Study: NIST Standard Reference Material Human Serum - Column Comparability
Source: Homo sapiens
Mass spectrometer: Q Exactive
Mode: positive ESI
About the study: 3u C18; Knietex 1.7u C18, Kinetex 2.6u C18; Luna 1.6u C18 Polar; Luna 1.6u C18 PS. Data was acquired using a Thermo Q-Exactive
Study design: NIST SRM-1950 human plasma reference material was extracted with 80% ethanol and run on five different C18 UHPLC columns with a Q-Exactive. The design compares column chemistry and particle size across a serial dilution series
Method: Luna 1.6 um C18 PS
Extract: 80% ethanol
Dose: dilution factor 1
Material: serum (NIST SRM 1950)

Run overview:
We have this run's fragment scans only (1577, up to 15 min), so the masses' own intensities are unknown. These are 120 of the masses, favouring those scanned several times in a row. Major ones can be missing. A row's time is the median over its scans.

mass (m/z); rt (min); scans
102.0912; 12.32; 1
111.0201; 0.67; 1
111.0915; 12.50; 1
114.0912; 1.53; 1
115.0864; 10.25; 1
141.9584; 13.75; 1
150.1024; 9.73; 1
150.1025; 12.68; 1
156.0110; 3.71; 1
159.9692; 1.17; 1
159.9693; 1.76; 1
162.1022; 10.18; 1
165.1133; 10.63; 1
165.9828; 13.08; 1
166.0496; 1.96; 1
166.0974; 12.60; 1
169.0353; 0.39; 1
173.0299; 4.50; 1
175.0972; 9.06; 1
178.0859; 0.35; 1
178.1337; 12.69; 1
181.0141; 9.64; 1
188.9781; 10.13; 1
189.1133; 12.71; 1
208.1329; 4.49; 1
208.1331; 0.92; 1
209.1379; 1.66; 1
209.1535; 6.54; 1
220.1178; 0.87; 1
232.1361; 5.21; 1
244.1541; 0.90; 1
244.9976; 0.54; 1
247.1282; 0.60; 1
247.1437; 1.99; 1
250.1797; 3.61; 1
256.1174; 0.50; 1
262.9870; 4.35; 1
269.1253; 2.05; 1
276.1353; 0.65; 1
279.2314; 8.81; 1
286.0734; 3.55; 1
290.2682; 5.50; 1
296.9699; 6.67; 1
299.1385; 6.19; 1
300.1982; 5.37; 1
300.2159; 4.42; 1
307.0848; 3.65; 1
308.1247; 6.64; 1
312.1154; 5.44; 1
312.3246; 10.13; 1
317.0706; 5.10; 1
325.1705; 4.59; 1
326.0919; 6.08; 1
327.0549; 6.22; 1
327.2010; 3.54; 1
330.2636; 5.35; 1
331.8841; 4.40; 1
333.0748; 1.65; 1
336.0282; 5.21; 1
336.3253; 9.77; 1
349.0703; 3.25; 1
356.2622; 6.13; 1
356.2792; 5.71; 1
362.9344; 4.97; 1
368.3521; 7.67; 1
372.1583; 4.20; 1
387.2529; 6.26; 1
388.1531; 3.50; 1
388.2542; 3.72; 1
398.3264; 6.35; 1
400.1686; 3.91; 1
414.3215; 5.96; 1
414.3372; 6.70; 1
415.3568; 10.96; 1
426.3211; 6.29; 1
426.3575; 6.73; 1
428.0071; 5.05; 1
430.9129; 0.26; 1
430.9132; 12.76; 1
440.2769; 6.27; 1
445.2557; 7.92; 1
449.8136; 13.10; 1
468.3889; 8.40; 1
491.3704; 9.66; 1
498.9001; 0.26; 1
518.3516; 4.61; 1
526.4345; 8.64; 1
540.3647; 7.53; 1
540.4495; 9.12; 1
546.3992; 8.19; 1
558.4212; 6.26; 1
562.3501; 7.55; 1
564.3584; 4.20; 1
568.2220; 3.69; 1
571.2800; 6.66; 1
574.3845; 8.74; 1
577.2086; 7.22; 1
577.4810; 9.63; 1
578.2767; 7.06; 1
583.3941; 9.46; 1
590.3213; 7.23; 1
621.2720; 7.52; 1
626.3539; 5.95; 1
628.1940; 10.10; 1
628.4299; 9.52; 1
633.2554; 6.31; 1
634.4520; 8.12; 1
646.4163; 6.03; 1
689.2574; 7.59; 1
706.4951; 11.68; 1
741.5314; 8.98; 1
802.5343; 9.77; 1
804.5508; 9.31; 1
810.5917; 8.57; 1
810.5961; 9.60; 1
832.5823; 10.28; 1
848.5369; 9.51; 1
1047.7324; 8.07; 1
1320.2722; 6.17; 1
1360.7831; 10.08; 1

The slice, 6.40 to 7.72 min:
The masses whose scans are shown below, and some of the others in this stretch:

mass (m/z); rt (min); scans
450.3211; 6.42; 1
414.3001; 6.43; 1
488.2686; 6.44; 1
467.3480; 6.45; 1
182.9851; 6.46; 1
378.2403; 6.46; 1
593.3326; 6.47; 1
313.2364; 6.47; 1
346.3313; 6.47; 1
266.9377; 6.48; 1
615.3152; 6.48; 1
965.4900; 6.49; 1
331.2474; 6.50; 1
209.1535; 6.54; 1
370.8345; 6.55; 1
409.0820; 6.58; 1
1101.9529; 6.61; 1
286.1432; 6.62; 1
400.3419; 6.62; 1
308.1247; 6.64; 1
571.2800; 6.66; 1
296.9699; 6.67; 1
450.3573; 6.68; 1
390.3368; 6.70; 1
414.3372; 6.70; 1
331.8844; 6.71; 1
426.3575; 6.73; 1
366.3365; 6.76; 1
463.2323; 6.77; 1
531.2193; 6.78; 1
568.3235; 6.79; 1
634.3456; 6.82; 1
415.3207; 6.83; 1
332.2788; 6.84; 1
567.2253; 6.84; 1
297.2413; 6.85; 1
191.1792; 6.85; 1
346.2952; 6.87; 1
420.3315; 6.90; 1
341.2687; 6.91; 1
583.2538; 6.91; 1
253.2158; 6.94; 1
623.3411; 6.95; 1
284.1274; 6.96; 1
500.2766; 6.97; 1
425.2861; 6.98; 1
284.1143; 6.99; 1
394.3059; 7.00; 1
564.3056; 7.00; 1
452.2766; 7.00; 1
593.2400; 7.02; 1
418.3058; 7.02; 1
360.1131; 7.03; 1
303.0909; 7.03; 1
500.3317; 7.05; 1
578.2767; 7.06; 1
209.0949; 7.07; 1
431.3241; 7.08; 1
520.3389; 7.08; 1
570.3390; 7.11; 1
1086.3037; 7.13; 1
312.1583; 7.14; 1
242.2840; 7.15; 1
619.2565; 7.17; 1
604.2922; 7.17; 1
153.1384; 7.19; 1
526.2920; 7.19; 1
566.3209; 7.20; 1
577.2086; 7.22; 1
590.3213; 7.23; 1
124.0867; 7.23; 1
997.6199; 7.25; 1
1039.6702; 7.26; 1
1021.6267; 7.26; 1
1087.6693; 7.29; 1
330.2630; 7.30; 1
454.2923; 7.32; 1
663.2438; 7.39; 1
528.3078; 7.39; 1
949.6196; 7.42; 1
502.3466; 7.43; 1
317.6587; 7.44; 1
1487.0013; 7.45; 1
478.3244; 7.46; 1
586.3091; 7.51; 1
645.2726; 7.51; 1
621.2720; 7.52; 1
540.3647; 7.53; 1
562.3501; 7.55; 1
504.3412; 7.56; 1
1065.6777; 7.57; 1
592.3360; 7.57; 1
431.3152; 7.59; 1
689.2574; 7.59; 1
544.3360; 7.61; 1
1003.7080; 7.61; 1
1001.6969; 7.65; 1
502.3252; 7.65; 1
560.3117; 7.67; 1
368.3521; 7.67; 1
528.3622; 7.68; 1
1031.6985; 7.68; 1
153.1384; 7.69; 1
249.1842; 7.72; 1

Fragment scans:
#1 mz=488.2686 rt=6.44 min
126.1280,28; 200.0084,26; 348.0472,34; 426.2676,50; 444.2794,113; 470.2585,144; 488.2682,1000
Neutral losses: H2O to 470.2585, CO2 to 444.2794. Low-mass fragments fit 126.1280 C8H16N+.

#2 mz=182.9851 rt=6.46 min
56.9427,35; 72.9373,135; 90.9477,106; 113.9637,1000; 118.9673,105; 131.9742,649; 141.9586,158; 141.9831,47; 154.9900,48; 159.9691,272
Likely inorganic or metal-containing ion.

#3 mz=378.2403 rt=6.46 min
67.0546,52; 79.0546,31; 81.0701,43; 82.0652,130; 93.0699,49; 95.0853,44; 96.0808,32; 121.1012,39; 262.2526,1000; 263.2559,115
Composition C18H37NO5P+; not identified further.

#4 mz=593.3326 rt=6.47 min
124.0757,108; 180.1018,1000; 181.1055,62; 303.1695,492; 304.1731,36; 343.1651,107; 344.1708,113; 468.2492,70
[M+H]+ of C33H44N4O6; best candidate, uncertain: Urobilinogen, CCC1=C(C)C(Cc2[nH]c(Cc3[nH]c(CC4NC(=O)C(C)=C4CC)c(C)c3CCC(=O)O)c(CCC(=O)O)c2C)NC1=O. Likely class: Tetrapyrroles and derivatives.
Annotated peaks: 468.2492 C26H34N3O5+; 343.1651 C19H23N2O4+; 303.1695 C17H23N2O3+; 180.1018 C10H14NO2+; 124.0757 C7H10NO+
Candidates for C33H44N4O6 [M+H]+, with the chance of each: 0.70 Urobilinogen, CCC1=C(C)C(Cc2[nH]c(Cc3[nH]c(CC4NC(=O)C(C)=C4CC)c(C)c3CCC(=O)O)c(CCC(=O)O)c2C)NC1=O; 0.06 CCC1=C(C)C(Cc2[nH]c(Cc3[nH]c(CC4NC(=O)C(CC)=C4C)c(C)c3CCC(=O)O)c(CCC(=O)O)c2C)NC1=O; 0.24 not listed

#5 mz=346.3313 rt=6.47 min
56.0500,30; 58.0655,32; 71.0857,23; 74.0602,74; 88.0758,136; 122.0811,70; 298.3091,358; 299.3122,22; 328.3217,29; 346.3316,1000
Tentatively N,N-bis(2-hydroxyethyl)hexadecan-1-amine oxide, CCCCCCCCCCCCCCCC[N+]([O-])(CCO)CCO or a related isomer (C20H43NO3, [M+H]+). Likely class: Organonitrogen compounds.
Annotated peaks: 346.3316 precursor; 328.3217 C20H42NO2+ (H2O lost); 298.3091 C19H40NO+ (CH4O2 lost); 122.0811 C4H12NO3+; 88.0758 C4H10NO+; 74.0602 C3H8NO+; 71.0857 C5H11+; 58.0655 C3H8N+; 56.0500 C3H6N+
Candidates for C20H43NO3 [M+H]+, with the chance of each: 0.49 N,N-bis(2-hydroxyethyl)hexadecan-1-amine oxide, CCCCCCCCCCCCCCCC[N+]([O-])(CCO)CCO; 0.51 not listed

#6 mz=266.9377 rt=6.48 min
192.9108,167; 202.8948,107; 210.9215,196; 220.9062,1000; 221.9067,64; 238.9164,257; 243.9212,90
Likely inorganic or metal-containing ion.

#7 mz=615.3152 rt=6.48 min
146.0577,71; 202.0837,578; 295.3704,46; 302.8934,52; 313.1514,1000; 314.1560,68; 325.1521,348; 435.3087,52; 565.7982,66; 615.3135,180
Appears at about the same time as scan 4, and the two masses fit one molecule, C33H44N4O6, as [M+H]+ there and [M+Na]+ here. [M+Na]+ of C33H44N4O6, probably Urobilinogen, CCC1=C(C)C(Cc2[nH]c(Cc3[nH]c(CC4NC(=O)C(C)=C4CC)c(C)c3CCC(=O)O)c(CCC(=O)O)c2C)NC1=O. Likely class: Tetrapyrroles and derivatives.
Annotated peaks: 615.3135 precursor; 435.3087 C25H40N4NaO+; 325.1521 C17H22N2NaO3+; 202.0837 C10H13NNaO2+; 146.0577 C7H9NNaO+
Candidates for C33H44N4O6 [M+Na]+, with the chance of each: 0.73 Urobilinogen, CCC1=C(C)C(Cc2[nH]c(Cc3[nH]c(CC4NC(=O)C(C)=C4CC)c(C)c3CCC(=O)O)c(CCC(=O)O)c2C)NC1=O; 0.08 CCC1=C(C)C(Cc2[nH]c(Cc3[nH]c(CC4NC(=O)C(CC)=C4C)c(C)c3CCC(=O)O)c(CCC(=O)O)c2C)NC1=O; 0.19 not listed

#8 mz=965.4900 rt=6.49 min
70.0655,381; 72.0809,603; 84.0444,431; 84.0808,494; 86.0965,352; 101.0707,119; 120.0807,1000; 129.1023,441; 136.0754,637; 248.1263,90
Low-mass fragments fit 136.0754 C8H10NO+, 129.1023 C6H13N2O+, 120.0807 C8H10N+, 101.0707 C4H9N2O+, 86.0965 C5H12N+, 84.0808 C5H10N+, 84.0444 C4H6NO+, 72.0809 C4H10N+, 70.0655 C4H8N+. Possible markers: 136.0754 (tyrosine immonium), 120.0807 (phenylalanine immonium), 86.0965 (leucine or isoleucine immonium).

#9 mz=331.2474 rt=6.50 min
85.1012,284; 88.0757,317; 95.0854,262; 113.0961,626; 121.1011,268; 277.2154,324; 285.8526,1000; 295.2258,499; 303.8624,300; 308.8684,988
Neutral losses: 2 H2O to 295.2258, 3 H2O to 277.2154. Low-mass fragments fit 121.1011 C9H13+, 113.0961 C7H13O+, 95.0854 C7H11+, 88.0757 C4H10NO+, 85.1012 C6H13+.

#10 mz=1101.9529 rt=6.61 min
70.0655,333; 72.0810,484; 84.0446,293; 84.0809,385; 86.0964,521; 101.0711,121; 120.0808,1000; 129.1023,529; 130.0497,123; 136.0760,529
Low-mass fragments fit 136.0760 C8H10NO+, 130.0497 C5H8NO3+, 129.1023 C6H13N2O+, 120.0808 C8H10N+, 101.0711 C4H9N2O+, 86.0964 C5H12N+, 84.0809 C5H10N+, 84.0446 C4H6NO+, 72.0810 C4H10N+, 70.0655 C4H8N+. Possible markers: 136.0760 (tyrosine immonium), 120.0808 (phenylalanine immonium), 86.0964 (leucine or isoleucine immonium).

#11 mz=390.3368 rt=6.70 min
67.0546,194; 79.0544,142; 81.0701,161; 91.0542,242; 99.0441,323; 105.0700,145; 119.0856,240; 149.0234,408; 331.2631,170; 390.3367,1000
Tentative composition C25H44NO2+.
Annotated peaks: 390.3367 precursor; 331.2631 C22H35O2+ (C3H9N lost); 119.0856 C9H11+; 105.0700 C8H9+; 99.0441 C5H7O2+; 91.0542 C7H7+; 81.0701 C6H9+; 79.0544 C6H7+; 67.0546 C5H7+

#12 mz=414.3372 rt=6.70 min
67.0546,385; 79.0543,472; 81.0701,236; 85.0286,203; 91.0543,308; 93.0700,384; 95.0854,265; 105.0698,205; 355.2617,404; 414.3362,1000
Tentatively the lipid FA 22:6 ester of choline (C27H44NO2, [M]+).
Annotated peaks: 414.3362 precursor; 355.2617 C24H35O2+ (C3H9N lost); 105.0698 C8H9+; 95.0854 C7H11+; 93.0700 C7H9+; 91.0543 C7H7+; 85.0286 C4H5O2+; 81.0701 C6H9+; 79.0543 C6H7+; 67.0546 C5H7+

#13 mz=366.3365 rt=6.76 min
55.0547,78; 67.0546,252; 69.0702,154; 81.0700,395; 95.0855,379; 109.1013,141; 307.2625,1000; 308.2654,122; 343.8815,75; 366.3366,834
Tentatively the lipid FA 18:2 ester of choline (C23H44NO2, [M]+).
Annotated peaks: 366.3366 precursor; 307.2625 C20H35O2+ (C3H9N lost); 109.1013 C8H13+; 95.0855 C7H11+; 81.0700 C6H9+; 69.0702 C5H9+; 67.0546 C5H7+; 55.0547 C4H7+

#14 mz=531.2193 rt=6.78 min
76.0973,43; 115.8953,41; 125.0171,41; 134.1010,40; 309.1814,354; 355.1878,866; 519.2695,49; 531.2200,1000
Tentative composition C26H36NaO10+.
Annotated peaks: 531.2200 precursor; 355.1878 C20H28NaO4+; 309.1814 C19H26NaO2+

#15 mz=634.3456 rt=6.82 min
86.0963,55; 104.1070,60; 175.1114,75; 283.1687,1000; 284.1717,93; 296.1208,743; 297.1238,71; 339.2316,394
Low-mass fragments fit 104.1070 C5H14NO+, 86.0963 C5H12N+.

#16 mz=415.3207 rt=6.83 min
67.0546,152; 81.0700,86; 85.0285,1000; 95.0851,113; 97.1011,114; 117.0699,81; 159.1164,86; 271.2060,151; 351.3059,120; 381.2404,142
Tentative composition C27H43O3+.
Annotated peaks: 351.3059 C26H39+ (CH2O2 + H2O lost); 271.2060 C19H27O+; 159.1164 C12H15+; 117.0699 C9H9+; 97.1011 C7H13+; 95.0851 C7H11+; 85.0285 C4H5O2+; 81.0700 C6H9+; 67.0546 C5H7+

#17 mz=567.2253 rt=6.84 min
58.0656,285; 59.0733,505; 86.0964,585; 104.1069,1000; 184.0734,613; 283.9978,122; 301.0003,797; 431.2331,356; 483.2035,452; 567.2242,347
Low-mass fragments fit 104.1069 C5H14NO+, 86.0964 C5H12N+, 58.0656 C3H8N+. Possible markers: 104.1069 (choline).

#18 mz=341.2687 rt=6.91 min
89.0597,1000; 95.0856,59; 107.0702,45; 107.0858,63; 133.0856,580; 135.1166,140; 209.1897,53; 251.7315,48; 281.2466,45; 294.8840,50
Ion C20H37O4+, likely [M+H]+ of C20H36O4; structure open.
Annotated peaks: 281.2466 C18H33O2+ (C2H4O2 lost); 209.1897 C14H25O+; 135.1166 C10H15+; 107.0858 C8H11+; 107.0702 C4H11O3+; 95.0856 C7H11+

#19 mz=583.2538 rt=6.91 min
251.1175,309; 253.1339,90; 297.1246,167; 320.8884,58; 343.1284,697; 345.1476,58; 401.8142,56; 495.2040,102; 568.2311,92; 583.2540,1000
Tentative composition C33H35N4O6+.
Annotated peaks: 583.2540 precursor; 568.2311 C32H32N4O6+•; 345.1476 C23H21O3+; 343.1284 C18H19N2O5+; 297.1246 C20H15N3+•; 253.1339 C16H17N2O+; 251.1175 C16H15N2O+
Candidates for C33H34N4O6 [M+H]+, with the chance of each: 0.16 C=CC1=C(C)C(=O)NC1=Cc1[nH]c(C=c2[nH]c(=CC3=NC(=O)C(C)=C3CCC(=O)O)c(CCC(=O)O)c2C)c(C=C)c1C; 0.09 C=CC1=C(C)C(=O)NC1=CC1=NC2=Cc3c(C)c(CCC(=O)O)c(C=C4NC(=O)C(C)=C4CCC(=O)O)n3CCC2=C1C; 0.03 C=CC1=C(C)C(=Cc2[nH]c(C=c3[nH]c(=CC4=NC(=O)C(C)=C4CCC(=O)O)c(CCC(=O)O)c3C)c(C)c2C=C)NC1=O (in silico); 0.72 not listed

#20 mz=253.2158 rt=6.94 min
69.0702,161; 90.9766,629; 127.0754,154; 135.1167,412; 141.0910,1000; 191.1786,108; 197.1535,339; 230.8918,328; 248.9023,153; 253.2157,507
Composition C16H29O2+; not identified further.
Annotated peaks: 253.2157 precursor; 197.1535 C12H21O2+ (C4H8 lost); 191.1786 C14H23+ (C2H6O2 lost); 141.0910 C8H13O2+; 135.1167 C10H15+; 127.0754 C7H11O2+; 69.0702 C5H9+

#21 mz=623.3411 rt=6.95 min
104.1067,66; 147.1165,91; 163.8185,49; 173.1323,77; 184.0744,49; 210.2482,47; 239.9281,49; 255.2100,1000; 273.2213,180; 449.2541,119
Ion C33H51O11+, likely [M+H]+ of C33H50O11; structure open. Likely class: Steroids and steroid derivatives.
Annotated peaks: 449.2541 C25H37O7+; 273.2213 C19H29O+; 255.2100 C19H27+; 173.1323 C13H17+; 147.1165 C11H15+

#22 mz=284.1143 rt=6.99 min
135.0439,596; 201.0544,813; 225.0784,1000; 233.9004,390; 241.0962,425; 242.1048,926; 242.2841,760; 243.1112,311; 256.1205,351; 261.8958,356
Likely metal adduct ion.

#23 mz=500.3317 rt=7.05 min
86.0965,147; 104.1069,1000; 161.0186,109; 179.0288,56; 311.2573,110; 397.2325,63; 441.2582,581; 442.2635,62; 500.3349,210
Neutral losses: C3H9N to 441.2582. Low-mass fragments fit 104.1069 C5H14NO+, 86.0965 C5H12N+. Possible markers: 104.1069 (choline). Ranked ion formulas (unconfirmed): C25H46N3O7+ 0.30.

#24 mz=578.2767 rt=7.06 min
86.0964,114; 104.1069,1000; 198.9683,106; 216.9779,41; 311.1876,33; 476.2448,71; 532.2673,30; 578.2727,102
Low-mass fragments fit 104.1069 C5H14NO+, 86.0964 C5H12N+. Possible markers: 104.1069 (choline).

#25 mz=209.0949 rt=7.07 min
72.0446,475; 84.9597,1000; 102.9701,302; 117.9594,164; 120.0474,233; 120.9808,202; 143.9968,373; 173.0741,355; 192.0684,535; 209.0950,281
Tentative composition C7H17N2O3S+. This spectrum alone may not be enough to confirm it.

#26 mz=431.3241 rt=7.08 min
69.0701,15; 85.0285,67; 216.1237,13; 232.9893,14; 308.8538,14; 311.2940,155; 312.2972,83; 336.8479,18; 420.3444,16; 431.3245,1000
Low-mass fragments fit 85.0285 C4H5O2+, 69.0701 C5H9+.

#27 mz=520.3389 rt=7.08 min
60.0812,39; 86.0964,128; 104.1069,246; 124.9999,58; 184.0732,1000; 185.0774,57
lysophosphatidylcholine; LPC 18:2; C26H50NO7P; [M+H]+.
Annotated peaks: 184.0732 C5H15NO4P+; 124.9999 C2H6O4P+; 104.1069 C5H14NO+; 86.0964 C5H12N+

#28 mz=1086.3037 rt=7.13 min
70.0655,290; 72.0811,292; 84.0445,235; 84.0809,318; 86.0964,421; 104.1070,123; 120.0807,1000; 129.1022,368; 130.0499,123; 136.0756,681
Low-mass fragments fit 136.0756 C8H10NO+, 130.0499 C5H8NO3+, 129.1022 C6H13N2O+, 120.0807 C8H10N+, 104.1070 C5H14NO+, 86.0964 C5H12N+, 84.0809 C5H10N+, 84.0445 C4H6NO+, 72.0811 C4H10N+, 70.0655 C4H8N+. Possible markers: 136.0756 (tyrosine immonium), 120.0807 (phenylalanine immonium), 86.0964 (leucine or isoleucine immonium).

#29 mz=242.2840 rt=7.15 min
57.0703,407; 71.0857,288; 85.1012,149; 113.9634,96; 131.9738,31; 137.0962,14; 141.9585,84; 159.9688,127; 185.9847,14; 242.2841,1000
Composition C16H36N+; not identified further. Likely class: Organonitrogen compounds.
Annotated peaks: 242.2841 precursor; 85.1012 C6H13+; 71.0857 C5H11+; 57.0703 C4H9+

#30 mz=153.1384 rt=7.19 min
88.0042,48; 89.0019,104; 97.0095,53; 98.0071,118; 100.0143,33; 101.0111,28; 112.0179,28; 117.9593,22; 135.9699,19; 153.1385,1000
Tentative composition C9H17N2+. Another ion of the same compound would help confirm this.

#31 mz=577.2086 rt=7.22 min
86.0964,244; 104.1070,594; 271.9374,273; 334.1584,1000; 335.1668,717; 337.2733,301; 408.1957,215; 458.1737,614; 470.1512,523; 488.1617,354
Low-mass fragments fit 104.1070 C5H14NO+, 86.0964 C5H12N+. Possible markers: 104.1070 (choline).

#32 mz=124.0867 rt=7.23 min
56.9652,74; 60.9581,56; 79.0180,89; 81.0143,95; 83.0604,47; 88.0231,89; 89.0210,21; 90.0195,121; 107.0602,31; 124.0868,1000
Tentative composition C6H10N3+.

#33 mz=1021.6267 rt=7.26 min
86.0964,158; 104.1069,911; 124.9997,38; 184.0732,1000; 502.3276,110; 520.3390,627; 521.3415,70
Low-mass fragments fit 104.1069 C5H14NO+, 86.0964 C5H12N+. Possible markers: 104.1069 (choline).

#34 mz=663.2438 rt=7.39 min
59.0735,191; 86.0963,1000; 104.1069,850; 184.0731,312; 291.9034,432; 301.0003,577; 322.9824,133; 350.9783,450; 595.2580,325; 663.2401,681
Low-mass fragments fit 104.1069 C5H14NO+, 86.0963 C5H12N+. Possible markers: 104.1069 (choline).

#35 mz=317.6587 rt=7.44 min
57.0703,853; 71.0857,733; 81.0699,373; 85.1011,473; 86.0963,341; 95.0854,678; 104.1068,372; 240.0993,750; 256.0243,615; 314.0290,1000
Low-mass fragments fit 104.1068 C5H14NO+, 95.0854 C7H11+, 86.0963 C5H12N+, 85.1011 C6H13+, 81.0699 C6H9+, 71.0857 C5H11+, 57.0703 C4H9+. Possible markers: 104.1068 (choline).

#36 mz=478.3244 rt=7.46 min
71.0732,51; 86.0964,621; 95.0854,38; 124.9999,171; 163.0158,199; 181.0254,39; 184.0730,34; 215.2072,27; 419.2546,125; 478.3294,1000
Low-mass fragments fit 95.0854 C7H11+, 86.0964 C5H12N+.

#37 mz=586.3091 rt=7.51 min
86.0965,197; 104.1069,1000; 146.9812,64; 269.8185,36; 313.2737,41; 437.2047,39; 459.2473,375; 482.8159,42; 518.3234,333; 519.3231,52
Low-mass fragments fit 104.1069 C5H14NO+, 86.0965 C5H12N+. Possible markers: 104.1069 (choline), 86.0965 (leucine or isoleucine immonium).

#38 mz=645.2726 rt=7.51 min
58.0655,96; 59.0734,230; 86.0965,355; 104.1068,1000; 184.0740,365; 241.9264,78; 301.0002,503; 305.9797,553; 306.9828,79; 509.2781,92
Low-mass fragments fit 104.1068 C5H14NO+, 86.0965 C5H12N+, 58.0655 C3H8N+. Possible markers: 104.1068 (choline).

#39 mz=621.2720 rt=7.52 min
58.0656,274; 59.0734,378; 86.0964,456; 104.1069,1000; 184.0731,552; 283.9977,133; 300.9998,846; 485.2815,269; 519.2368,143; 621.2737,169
Low-mass fragments fit 104.1069 C5H14NO+, 86.0964 C5H12N+, 58.0656 C3H8N+. Possible markers: 104.1069 (choline).

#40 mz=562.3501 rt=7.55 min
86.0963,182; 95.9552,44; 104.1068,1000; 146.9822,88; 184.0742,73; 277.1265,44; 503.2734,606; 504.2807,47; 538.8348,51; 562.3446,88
Tentatively the lipid LPC 18:0;O (C26H54NO8P, [M+Na]+).
Annotated peaks: 562.3446 precursor; 503.2734 C23H45NaO8P+ (C3H9N lost); 146.9822 C2H5NaO4P+; 104.1068 C5H14NO+; 86.0963 C5H12N+

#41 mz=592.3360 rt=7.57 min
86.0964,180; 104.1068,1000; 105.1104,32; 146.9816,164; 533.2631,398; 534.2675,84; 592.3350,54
Tentatively the lipid LPC 22:5 (C30H52NO7P, [M+Na]+).
Annotated peaks: 592.3350 precursor; 533.2631 C27H43NaO7P+ (C3H9N lost); 146.9816 C2H5NaO4P+; 104.1068 C5H14NO+; 86.0964 C5H12N+

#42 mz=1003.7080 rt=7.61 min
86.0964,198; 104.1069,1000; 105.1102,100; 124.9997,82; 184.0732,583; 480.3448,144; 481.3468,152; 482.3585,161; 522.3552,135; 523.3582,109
Low-mass fragments fit 104.1069 C5H14NO+, 86.0964 C5H12N+. Possible markers: 104.1069 (choline).

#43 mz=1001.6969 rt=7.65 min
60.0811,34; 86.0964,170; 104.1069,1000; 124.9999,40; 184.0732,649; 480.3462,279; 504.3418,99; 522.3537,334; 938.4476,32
Low-mass fragments fit 104.1069 C5H14NO+, 86.0964 C5H12N+. Possible markers: 104.1069 (choline).

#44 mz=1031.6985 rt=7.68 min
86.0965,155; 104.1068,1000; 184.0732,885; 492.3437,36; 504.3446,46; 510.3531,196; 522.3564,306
Low-mass fragments fit 104.1068 C5H14NO+, 86.0965 C5H12N+. Possible markers: 104.1068 (choline).

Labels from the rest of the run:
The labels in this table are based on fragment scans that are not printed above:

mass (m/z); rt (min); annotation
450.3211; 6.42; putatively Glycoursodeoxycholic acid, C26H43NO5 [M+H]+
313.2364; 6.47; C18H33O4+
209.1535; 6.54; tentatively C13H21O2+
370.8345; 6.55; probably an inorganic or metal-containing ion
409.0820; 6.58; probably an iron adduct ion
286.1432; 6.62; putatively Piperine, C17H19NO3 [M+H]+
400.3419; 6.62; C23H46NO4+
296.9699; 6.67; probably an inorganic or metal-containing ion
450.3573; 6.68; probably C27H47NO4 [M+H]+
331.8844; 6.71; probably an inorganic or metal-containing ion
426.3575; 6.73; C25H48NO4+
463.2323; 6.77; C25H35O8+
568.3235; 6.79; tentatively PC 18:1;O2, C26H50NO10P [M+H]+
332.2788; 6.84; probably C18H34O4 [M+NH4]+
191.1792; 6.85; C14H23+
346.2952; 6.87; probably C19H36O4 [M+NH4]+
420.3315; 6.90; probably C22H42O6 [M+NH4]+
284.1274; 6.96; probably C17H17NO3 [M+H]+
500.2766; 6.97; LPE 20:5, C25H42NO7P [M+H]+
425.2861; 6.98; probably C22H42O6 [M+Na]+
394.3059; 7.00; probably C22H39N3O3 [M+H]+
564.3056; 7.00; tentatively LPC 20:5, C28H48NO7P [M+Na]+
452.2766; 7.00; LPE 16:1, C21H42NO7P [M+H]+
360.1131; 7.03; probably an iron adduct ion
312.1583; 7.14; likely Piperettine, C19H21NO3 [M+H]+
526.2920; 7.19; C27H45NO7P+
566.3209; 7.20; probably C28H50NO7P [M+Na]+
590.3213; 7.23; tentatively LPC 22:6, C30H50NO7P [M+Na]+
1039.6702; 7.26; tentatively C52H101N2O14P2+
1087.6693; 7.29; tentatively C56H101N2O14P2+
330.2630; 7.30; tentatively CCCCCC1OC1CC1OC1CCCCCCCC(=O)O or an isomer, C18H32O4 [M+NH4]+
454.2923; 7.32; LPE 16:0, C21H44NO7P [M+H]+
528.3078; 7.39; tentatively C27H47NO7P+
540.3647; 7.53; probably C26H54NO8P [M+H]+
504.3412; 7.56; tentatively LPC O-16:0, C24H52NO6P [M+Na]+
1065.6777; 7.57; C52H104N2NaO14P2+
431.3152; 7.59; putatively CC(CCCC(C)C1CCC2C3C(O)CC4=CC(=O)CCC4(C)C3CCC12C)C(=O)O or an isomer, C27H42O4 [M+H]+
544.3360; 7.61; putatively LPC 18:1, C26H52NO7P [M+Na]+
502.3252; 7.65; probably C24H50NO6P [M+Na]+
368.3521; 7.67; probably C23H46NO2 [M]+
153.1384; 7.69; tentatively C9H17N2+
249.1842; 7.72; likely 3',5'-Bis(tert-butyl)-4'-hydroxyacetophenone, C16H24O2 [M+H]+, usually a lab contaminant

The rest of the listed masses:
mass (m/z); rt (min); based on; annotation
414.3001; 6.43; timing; probably [M+H-2H2O]+ of the molecule that gives 450.3211 (putatively Glycoursodeoxycholic acid)
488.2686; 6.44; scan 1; unknown
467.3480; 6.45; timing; probably [M+NH4]+ of the molecule that gives 450.3211 (putatively Glycoursodeoxycholic acid)
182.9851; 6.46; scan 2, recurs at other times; probably an inorganic or metal-containing ion (perhaps background, or a peak's tail)
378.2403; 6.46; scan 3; probably C18H37NO5P+
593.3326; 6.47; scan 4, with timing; probably [M+H]+ of the molecule that gives 615.3152 (likely Urobilinogen)
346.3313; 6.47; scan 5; tentatively N,N-bis(2-hydroxyethyl)hexadecan-1-amine oxide or an isomer, C20H43NO3 [M+H]+, usually a lab contaminant
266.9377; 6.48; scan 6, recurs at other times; probably an inorganic or metal-containing ion (perhaps background, or a peak's tail)
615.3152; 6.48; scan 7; likely Urobilinogen, C33H44N4O6 [M+Na]+
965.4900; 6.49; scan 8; unknown
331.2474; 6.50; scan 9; unknown
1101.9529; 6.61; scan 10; unknown
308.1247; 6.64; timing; probably [M+Na]+ of the molecule that gives 286.1432 (putatively Piperine)
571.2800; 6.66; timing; probably [2M+H]+ of the molecule that gives 286.1432 (putatively Piperine)
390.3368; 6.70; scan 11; tentatively C25H44NO2+
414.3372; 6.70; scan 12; tentatively FA 22:6 ester of choline, C27H44NO2 [M]+
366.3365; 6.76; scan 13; tentatively FA 18:2 ester of choline, C23H44NO2 [M]+
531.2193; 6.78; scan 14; tentatively C26H36NaO10+
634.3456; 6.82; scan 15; unknown
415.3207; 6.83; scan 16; tentatively C27H43O3+
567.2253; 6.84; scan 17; unknown
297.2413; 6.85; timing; probably [M+H-H2O]+ of the molecule that gives 332.2788 (C18H34O4)
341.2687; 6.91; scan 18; probably C20H36O4 [M+H]+
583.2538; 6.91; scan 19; tentatively C33H35N4O6+
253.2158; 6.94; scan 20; C16H29O2+
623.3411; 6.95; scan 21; probably C33H50O11 [M+H]+
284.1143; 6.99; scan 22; probably a metal adduct ion
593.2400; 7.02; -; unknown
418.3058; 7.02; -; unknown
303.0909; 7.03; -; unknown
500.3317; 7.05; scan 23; unknown
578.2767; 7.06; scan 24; unknown
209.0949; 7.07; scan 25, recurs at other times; tentatively C7H17N2O3S+ (perhaps background, or a peak's tail)
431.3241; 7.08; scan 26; unknown
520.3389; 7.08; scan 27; LPC 18:2, C26H50NO7P [M+H]+
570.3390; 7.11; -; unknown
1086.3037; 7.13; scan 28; unknown
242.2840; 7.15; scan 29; C16H36N+
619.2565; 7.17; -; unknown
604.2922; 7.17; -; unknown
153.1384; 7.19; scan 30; tentatively C9H17N2+
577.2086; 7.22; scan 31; unknown
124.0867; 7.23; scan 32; tentatively C6H10N3+
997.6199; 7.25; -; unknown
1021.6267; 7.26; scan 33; unknown
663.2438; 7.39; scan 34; unknown
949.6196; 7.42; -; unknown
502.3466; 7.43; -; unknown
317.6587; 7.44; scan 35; unknown
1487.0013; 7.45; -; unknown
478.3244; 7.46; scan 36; unknown
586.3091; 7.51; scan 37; unknown
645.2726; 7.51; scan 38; unknown
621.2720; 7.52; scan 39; unknown
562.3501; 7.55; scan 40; tentatively LPC 18:0;O, C26H54NO8P [M+Na]+
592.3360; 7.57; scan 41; tentatively LPC 22:5, C30H52NO7P [M+Na]+
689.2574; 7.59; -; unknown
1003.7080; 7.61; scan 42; unknown
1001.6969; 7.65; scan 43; unknown
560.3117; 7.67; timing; probably [M+K]+ of the molecule that gives 544.3360 (putatively LPC 18:1)
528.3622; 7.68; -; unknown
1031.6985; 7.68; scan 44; unknown

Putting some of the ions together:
- At 6.42 min, 3 masses probably come from one molecule, putatively Glycoursodeoxycholic acid (C26H43NO5): 450.3211 [M+H]+, 467.3480 [M+NH4]+ and 414.3001 [M+H-2H2O]+.
- At 6.48 min, 2 masses probably come from one molecule, likely Urobilinogen (C33H44N4O6): 615.3152 [M+Na]+ and 593.3326 [M+H]+.
- At 6.62 min, 3 masses probably come from one molecule, putatively Piperine (C17H19NO3): 286.1432 [M+H]+, 308.1247 [M+Na]+ and 571.2800 [2M+H]+.
- At 6.84 min, 2 masses probably come from one molecule, C18H34O4: 332.2788 [M+NH4]+ and 297.2413 [M+H-H2O]+.
- At 7.61 min, 2 masses probably come from one molecule, putatively LPC 18:1 (C26H52NO7P): 544.3360 [M+Na]+ and 560.3117 [M+K]+.